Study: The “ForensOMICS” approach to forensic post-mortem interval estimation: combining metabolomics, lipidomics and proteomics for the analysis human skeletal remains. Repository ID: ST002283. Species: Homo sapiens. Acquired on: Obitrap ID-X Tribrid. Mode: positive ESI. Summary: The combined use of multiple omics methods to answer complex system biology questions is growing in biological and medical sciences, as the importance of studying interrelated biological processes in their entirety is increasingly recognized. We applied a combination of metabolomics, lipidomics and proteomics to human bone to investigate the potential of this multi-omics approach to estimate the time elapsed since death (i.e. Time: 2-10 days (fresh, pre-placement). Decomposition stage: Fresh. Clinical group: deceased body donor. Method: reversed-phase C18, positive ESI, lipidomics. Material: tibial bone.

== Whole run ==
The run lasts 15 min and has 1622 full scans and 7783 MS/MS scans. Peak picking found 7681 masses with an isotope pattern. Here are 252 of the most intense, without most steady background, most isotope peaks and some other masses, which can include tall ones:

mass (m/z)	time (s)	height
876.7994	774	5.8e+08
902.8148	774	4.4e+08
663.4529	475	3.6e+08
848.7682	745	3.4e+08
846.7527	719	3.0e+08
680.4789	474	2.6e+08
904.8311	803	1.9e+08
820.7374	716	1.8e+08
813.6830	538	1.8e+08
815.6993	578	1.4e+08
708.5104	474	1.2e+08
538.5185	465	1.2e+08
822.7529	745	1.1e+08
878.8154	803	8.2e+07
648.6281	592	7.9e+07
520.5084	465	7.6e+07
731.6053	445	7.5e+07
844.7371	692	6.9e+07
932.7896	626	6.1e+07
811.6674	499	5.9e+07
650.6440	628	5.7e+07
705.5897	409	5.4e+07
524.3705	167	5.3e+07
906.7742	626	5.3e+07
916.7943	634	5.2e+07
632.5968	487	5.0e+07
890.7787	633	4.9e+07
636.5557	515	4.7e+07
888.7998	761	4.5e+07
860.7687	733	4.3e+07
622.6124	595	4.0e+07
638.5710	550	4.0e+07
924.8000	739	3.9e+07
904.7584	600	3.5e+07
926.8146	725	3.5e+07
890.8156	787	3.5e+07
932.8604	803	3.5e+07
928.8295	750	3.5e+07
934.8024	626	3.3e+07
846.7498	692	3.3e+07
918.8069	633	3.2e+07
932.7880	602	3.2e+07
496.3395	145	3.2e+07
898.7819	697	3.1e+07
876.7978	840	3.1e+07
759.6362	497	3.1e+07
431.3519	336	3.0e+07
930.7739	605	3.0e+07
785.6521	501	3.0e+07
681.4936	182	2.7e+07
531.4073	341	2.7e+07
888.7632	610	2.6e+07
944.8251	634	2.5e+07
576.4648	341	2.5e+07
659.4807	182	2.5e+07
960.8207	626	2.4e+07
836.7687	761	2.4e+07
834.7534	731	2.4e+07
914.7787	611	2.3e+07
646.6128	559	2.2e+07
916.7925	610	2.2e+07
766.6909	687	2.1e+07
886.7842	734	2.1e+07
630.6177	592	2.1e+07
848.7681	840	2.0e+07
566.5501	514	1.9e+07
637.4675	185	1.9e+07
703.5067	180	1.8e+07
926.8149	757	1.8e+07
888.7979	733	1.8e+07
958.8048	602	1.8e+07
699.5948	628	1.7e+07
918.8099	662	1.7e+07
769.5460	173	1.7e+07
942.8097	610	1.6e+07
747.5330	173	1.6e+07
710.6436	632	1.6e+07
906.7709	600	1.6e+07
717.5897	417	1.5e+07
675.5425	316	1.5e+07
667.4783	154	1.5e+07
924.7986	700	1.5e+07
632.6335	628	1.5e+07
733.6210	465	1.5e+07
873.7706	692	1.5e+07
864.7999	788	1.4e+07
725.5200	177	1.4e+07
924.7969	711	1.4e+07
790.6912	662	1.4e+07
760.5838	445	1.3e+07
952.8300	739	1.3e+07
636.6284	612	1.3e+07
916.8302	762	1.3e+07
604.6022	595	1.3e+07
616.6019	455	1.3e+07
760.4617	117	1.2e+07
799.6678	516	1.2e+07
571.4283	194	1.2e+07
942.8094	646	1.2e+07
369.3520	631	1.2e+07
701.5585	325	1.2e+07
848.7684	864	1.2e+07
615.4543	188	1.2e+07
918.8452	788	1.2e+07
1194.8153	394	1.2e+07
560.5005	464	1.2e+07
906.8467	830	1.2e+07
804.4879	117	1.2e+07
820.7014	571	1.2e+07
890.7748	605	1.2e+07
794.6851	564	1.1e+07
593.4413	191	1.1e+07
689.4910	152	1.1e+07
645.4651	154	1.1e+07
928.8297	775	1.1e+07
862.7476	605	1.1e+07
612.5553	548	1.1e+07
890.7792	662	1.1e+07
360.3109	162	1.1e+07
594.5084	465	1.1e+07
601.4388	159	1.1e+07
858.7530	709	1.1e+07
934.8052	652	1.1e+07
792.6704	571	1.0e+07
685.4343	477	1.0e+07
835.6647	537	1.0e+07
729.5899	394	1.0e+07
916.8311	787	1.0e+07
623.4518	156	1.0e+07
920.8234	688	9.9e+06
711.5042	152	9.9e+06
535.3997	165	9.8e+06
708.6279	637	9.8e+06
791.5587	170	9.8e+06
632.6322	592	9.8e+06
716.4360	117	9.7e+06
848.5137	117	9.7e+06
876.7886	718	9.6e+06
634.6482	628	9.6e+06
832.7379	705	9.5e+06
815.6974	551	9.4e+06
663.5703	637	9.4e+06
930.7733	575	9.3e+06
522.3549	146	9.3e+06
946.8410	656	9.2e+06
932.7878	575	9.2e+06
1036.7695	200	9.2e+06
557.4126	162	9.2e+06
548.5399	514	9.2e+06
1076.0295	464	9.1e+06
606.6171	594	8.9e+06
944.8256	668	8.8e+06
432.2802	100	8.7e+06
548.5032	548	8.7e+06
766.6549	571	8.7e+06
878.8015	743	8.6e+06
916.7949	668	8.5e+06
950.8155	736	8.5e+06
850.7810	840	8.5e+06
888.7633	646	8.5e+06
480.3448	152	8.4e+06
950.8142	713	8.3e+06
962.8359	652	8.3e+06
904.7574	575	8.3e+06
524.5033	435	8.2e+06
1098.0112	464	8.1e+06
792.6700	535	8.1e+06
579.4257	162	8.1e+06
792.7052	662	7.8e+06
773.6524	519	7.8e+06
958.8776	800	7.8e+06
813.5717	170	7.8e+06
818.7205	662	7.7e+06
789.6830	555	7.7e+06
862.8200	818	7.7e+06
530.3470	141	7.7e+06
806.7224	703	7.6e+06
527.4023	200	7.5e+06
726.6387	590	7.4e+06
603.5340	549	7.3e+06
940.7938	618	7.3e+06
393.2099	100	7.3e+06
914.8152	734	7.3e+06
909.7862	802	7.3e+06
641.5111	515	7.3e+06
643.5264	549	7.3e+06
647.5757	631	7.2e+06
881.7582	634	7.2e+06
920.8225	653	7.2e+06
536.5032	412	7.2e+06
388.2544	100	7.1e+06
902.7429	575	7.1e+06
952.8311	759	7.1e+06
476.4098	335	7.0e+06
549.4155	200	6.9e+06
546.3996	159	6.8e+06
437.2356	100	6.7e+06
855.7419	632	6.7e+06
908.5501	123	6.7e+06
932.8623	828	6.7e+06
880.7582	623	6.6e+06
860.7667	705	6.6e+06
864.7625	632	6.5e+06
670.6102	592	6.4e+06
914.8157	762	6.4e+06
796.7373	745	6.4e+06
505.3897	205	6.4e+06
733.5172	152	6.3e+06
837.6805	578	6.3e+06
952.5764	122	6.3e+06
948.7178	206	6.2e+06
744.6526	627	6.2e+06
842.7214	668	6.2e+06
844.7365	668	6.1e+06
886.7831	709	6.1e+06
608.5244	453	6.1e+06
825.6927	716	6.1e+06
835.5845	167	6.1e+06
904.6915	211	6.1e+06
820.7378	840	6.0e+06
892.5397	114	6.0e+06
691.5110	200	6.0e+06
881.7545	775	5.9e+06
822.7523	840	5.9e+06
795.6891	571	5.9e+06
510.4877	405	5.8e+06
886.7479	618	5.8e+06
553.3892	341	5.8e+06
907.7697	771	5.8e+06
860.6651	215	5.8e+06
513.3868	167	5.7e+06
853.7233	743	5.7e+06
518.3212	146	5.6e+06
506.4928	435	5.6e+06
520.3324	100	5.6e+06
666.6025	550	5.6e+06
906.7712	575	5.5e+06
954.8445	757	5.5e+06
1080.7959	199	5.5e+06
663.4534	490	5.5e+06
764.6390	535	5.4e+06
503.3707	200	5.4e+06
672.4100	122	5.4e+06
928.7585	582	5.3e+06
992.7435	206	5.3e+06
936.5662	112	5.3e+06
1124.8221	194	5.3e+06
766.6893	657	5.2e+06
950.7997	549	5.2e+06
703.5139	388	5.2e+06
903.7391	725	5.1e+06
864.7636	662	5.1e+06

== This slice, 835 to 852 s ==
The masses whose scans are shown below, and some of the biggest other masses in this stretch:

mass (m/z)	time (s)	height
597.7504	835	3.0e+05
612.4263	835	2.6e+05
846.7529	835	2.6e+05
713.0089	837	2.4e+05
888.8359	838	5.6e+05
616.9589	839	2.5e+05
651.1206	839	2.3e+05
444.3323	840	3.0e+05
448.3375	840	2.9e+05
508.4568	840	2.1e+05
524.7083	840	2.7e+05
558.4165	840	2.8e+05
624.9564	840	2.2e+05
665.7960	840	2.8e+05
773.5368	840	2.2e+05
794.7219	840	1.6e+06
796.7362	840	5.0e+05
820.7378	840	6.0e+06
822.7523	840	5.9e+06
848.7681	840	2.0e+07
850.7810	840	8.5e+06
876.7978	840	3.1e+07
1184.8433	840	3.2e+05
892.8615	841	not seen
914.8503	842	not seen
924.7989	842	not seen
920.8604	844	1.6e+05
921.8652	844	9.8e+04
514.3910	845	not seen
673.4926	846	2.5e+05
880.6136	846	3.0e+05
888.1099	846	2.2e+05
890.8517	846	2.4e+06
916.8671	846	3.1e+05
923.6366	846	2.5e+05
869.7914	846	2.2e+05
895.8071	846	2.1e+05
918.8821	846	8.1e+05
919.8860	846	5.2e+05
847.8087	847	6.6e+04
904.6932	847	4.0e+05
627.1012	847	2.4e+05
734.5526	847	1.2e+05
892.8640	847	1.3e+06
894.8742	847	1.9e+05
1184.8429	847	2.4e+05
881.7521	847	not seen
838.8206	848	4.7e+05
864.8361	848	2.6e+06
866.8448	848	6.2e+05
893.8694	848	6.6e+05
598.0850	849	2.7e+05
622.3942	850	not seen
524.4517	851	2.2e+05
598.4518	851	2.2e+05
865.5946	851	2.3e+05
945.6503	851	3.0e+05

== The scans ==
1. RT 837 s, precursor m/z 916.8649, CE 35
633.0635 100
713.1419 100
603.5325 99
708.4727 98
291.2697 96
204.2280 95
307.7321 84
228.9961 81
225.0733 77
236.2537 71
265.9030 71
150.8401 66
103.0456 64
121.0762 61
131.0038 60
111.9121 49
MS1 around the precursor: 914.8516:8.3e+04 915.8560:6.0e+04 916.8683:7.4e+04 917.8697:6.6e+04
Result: Best ion formula, uncertain: C59H114NO5+. A better scan would help confirm this. Much of the strong signal is not assigned to this ion.

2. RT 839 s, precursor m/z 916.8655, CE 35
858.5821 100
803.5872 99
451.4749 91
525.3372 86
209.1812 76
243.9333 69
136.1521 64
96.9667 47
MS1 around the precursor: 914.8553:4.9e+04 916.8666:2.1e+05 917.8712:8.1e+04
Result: Best ion formula, uncertain: C59H114NO5+. A better scan would help confirm this. Much of the strong signal is not assigned to this ion.

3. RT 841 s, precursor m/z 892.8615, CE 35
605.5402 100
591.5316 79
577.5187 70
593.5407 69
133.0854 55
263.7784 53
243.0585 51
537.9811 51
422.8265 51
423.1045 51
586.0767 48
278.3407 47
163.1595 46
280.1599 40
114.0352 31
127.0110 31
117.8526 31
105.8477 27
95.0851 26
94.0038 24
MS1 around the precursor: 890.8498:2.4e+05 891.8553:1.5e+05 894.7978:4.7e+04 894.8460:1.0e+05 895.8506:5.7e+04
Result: Best ion formula, uncertain: C57H112NO5+. What was isolated is the M+2 isotope of that ion.

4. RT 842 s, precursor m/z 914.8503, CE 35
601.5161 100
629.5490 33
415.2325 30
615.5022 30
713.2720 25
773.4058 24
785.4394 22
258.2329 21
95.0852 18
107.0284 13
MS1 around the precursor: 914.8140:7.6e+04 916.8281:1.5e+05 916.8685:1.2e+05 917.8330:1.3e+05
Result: Best ion formula, uncertain: C59H112NO5+.
Peaks:
- 95.0852 C7H11+
- 258.2329 C19H30+•
- 601.5161 C39H69O4+
- 629.5490 C41H73O4+

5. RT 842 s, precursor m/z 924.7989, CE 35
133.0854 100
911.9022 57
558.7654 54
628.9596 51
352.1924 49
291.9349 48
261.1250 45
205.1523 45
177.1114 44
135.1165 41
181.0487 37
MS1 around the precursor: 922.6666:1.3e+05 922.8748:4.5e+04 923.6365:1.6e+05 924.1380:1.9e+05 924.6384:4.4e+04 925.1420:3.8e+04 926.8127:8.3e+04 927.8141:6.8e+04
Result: Composition C57H107NNaO6+; not identified further. Another ion of the same compound would help confirm this.

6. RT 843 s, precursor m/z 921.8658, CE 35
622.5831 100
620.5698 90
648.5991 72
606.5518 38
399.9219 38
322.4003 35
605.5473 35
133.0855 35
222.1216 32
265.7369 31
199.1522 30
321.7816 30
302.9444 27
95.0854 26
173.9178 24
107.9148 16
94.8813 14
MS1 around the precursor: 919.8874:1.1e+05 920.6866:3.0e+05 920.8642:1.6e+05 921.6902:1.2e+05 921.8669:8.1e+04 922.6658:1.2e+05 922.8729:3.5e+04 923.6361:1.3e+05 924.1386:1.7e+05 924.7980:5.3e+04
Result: Composition C58H114NO6+; not identified further. What was isolated is the M+1 isotope of that ion. The spectrum may be mixed.

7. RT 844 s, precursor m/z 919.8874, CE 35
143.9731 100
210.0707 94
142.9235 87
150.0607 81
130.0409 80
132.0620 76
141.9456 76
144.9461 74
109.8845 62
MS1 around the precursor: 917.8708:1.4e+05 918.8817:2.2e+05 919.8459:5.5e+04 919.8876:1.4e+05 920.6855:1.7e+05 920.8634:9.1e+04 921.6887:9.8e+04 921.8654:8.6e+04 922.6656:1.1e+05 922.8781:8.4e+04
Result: Best ion formula, uncertain: C59H116NO5+. What was isolated is the M+1 isotope of that ion.

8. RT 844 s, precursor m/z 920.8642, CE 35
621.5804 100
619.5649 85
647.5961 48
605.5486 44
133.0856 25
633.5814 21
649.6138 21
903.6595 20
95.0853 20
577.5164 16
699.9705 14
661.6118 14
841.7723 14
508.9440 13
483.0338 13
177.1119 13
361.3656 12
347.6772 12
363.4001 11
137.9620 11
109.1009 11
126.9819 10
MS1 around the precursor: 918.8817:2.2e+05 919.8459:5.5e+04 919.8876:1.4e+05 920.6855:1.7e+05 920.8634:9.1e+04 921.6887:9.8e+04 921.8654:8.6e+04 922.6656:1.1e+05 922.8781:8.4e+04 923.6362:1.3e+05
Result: Best ion formula, uncertain: C58H114NO6+.
Peaks:
- 95.0853 C7H11+
- 109.1009 C8H13+
- 577.5164 C37H69O4+
- 605.5486 C39H73O4+
- 619.5649 C40H75O4+
- 621.5804 C40H77O4+
- 633.5814 C41H77O4+
- 647.5961 C42H79O4+
- 661.6118 C43H81O4+

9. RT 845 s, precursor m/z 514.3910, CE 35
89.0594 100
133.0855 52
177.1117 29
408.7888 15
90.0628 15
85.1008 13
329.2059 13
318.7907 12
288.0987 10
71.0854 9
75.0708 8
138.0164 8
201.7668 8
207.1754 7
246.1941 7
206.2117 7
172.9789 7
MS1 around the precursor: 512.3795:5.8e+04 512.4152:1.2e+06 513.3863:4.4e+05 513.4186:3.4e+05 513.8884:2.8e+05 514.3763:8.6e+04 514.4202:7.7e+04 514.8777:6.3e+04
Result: Low-mass fragments fit 89.0594 C4H9O2+, 85.1008 C6H13+, 71.0854 C5H11+. Often a marker: 89.0594 (polyethylene glycol unit); isomers are possible. Formula: undetermined. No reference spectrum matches.

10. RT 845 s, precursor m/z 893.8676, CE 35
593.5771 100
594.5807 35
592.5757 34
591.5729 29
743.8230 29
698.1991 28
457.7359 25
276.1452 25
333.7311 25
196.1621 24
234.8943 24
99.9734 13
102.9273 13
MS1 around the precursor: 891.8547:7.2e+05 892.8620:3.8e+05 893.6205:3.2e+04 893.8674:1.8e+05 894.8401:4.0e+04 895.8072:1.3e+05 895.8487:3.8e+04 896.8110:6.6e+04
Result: Best ion formula, uncertain: C57H114NO5+. What was isolated is the M+1 isotope of that ion.

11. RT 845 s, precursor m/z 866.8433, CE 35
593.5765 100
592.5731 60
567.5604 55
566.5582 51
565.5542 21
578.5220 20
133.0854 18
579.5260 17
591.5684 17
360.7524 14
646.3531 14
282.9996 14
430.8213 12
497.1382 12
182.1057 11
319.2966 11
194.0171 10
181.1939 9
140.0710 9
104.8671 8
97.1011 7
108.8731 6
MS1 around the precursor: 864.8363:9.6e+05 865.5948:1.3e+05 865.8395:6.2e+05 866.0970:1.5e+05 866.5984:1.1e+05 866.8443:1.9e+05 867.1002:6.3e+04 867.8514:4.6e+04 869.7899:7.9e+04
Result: Best ion formula, uncertain: C55H110NO5+. What was isolated is the M+2 isotope of that ion.

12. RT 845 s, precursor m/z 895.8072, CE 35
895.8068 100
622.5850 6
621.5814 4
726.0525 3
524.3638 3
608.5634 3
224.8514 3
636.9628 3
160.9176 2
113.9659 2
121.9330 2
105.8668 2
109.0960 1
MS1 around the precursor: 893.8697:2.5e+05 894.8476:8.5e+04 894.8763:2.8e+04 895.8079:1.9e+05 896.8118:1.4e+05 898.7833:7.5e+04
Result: Composition C57H108NaO5+; not identified further. Another ion of the same compound would help confirm this.

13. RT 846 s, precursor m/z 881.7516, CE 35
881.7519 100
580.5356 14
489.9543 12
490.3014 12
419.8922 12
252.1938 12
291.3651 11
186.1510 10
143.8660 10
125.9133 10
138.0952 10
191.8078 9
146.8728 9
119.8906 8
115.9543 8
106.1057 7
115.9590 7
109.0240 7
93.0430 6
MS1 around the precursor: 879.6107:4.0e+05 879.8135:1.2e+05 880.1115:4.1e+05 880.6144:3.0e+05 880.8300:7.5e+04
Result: Best ion formula, uncertain: C55H102NaO6+. A better scan would help confirm this.

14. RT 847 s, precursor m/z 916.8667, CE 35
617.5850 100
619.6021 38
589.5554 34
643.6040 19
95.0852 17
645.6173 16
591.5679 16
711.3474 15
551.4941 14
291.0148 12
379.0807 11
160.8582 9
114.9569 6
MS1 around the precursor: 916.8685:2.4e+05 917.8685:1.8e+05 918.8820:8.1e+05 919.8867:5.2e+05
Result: Best ion formula, uncertain: C59H114NO5+.
Peaks:
- 95.0852 C7H11+
- 589.5554 C39H73O3+
- 591.5679 C39H75O3+
- 617.5850 C41H77O3+
- 619.6021 C41H79O3+
- 645.6173 C43H81O3+

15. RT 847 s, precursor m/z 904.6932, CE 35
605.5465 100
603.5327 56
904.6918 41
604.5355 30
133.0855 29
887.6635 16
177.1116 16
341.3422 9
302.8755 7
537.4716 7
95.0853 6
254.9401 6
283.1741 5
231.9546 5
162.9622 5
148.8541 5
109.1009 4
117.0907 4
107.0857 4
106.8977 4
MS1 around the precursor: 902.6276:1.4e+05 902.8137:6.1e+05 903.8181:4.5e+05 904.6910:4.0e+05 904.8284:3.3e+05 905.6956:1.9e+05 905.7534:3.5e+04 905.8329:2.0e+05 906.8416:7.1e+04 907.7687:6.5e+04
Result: Best ion formula, uncertain: C46H98NO15+. A better scan would help confirm this.

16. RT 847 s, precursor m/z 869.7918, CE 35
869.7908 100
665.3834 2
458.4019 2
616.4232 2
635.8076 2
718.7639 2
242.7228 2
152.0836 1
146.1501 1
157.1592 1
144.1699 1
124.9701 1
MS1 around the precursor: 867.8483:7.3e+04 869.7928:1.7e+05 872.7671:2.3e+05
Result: Composition C55H106NaO5+; not identified further. Another ion of the same compound would help confirm this.

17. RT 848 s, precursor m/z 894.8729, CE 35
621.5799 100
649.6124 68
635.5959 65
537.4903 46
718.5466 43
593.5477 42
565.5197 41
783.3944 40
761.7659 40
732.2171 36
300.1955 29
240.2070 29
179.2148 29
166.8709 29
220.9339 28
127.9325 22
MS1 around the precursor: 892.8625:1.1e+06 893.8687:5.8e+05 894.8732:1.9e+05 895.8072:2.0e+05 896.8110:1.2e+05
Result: Best ion formula, uncertain: C57H114NO5+. What was isolated is the M+2 isotope of that ion.

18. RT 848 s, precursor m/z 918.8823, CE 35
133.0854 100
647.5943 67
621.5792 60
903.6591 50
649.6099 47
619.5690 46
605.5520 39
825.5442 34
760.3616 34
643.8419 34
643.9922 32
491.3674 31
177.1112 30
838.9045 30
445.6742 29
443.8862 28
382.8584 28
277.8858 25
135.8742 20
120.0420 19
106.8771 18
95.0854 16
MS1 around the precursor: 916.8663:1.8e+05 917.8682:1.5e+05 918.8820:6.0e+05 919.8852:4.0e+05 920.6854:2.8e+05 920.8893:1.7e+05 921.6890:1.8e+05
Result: Best ion formula, uncertain: C59H116NO5+. A better scan would help confirm this.

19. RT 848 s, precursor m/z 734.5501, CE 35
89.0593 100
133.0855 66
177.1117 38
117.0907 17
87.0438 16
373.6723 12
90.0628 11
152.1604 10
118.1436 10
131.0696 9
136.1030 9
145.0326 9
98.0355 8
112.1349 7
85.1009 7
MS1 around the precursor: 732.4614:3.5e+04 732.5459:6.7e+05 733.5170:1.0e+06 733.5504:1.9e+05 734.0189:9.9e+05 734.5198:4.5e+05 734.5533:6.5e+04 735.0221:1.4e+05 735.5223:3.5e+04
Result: Low-mass fragments fit 131.0696 C6H11O3+, 117.0907 C6H13O2+, 89.0593 C4H9O2+, 87.0438 C4H7O2+, 85.1009 C6H13+. Often a marker: 89.0593 (polyethylene glycol unit); isomers are possible. Formula: undetermined. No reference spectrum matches. The spectrum may be mixed.

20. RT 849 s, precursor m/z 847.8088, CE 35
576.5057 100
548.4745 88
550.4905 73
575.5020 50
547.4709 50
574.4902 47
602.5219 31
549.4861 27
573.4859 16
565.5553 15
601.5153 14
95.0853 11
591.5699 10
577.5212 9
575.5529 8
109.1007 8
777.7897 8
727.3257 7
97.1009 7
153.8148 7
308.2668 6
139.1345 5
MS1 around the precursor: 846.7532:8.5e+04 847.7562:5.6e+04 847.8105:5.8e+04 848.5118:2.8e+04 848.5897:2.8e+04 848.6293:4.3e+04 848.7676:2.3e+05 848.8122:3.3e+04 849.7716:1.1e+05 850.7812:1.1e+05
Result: Appears at about the same time as scan 16, and the two masses fit one molecule, C55H106O5, as [M+Na]+ there and [M+H]+ here. So this ion is probably C55H107O5+.

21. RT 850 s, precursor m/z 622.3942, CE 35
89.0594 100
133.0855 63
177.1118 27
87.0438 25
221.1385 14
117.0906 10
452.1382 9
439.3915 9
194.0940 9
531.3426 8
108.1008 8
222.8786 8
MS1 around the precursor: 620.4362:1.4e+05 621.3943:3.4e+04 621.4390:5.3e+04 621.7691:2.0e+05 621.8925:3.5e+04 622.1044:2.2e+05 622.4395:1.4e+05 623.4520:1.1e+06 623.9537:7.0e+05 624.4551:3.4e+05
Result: Low-mass fragments fit 117.0906 C6H13O2+, 89.0594 C4H9O2+, 87.0438 C4H7O2+. Often a marker: 89.0594 (polyethylene glycol unit); isomers are possible. Formula: undetermined. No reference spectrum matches.

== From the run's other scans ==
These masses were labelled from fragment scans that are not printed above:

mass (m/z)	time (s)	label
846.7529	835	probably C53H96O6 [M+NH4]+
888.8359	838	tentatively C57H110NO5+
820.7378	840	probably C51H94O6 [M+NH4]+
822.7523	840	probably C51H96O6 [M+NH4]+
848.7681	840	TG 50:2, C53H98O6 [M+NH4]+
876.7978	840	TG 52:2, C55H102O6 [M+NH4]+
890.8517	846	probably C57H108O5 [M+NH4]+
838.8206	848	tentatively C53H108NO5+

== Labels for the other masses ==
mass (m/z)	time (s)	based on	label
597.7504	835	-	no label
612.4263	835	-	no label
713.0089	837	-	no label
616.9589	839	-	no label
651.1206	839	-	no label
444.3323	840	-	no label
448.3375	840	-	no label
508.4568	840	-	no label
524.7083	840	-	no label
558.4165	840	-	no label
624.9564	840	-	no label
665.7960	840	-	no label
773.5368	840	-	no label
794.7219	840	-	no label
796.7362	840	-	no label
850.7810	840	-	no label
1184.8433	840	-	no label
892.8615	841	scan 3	perhaps an isotope peak of C57H112NO5+ (not in the survey scan, so doubtful)
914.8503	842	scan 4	tentatively C59H112NO5+ (not in the survey scan, so doubtful)
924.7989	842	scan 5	probably C57H107NNaO6+ (not in the survey scan, so doubtful)
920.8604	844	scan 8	tentatively C58H114NO6+
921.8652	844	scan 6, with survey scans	probably an isotope peak of 920.8604
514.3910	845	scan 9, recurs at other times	no label (perhaps background, or a peak's tail)
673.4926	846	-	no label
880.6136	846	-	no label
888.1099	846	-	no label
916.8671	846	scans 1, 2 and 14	tentatively C59H114NO5+ (the spectrum may be mixed)
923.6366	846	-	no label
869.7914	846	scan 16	probably C55H106NaO5+, which with 847.8087 and 864.8361 fits [M+Na]+ of C55H106O5
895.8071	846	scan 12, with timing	probably [M+Na]+ of the molecule that gives 890.8517 (C57H108O5)
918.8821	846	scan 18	tentatively C59H116NO5+
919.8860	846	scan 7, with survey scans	probably an isotope peak of 918.8821
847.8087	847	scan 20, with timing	probably [M+H]+ of the molecule that gives 869.7914 (C55H106O5)
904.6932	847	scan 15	tentatively C46H98NO15+
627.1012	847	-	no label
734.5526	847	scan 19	no label
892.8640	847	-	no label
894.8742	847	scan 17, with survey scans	probably an isotope peak of 892.8640
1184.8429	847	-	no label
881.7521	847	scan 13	tentatively C55H102NaO6+ (not in the survey scan, so doubtful)
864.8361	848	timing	probably [M+NH4]+ of the molecule that gives 869.7914 (C55H106O5)
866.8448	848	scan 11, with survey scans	probably an isotope peak of 864.8361
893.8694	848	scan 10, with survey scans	probably an isotope peak of 892.8640
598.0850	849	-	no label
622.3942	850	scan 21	no label
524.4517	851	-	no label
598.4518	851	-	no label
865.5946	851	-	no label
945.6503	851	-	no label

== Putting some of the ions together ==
- At 846 s, 2 masses probably come from one molecule, C57H108O5: 890.8517 [M+NH4]+ and 895.8071 [M+Na]+.
- At 846 s, 3 masses probably come from one molecule, C55H106O5: 869.7914 [M+Na]+, 847.8087 [M+H]+ and 864.8361 [M+NH4]+.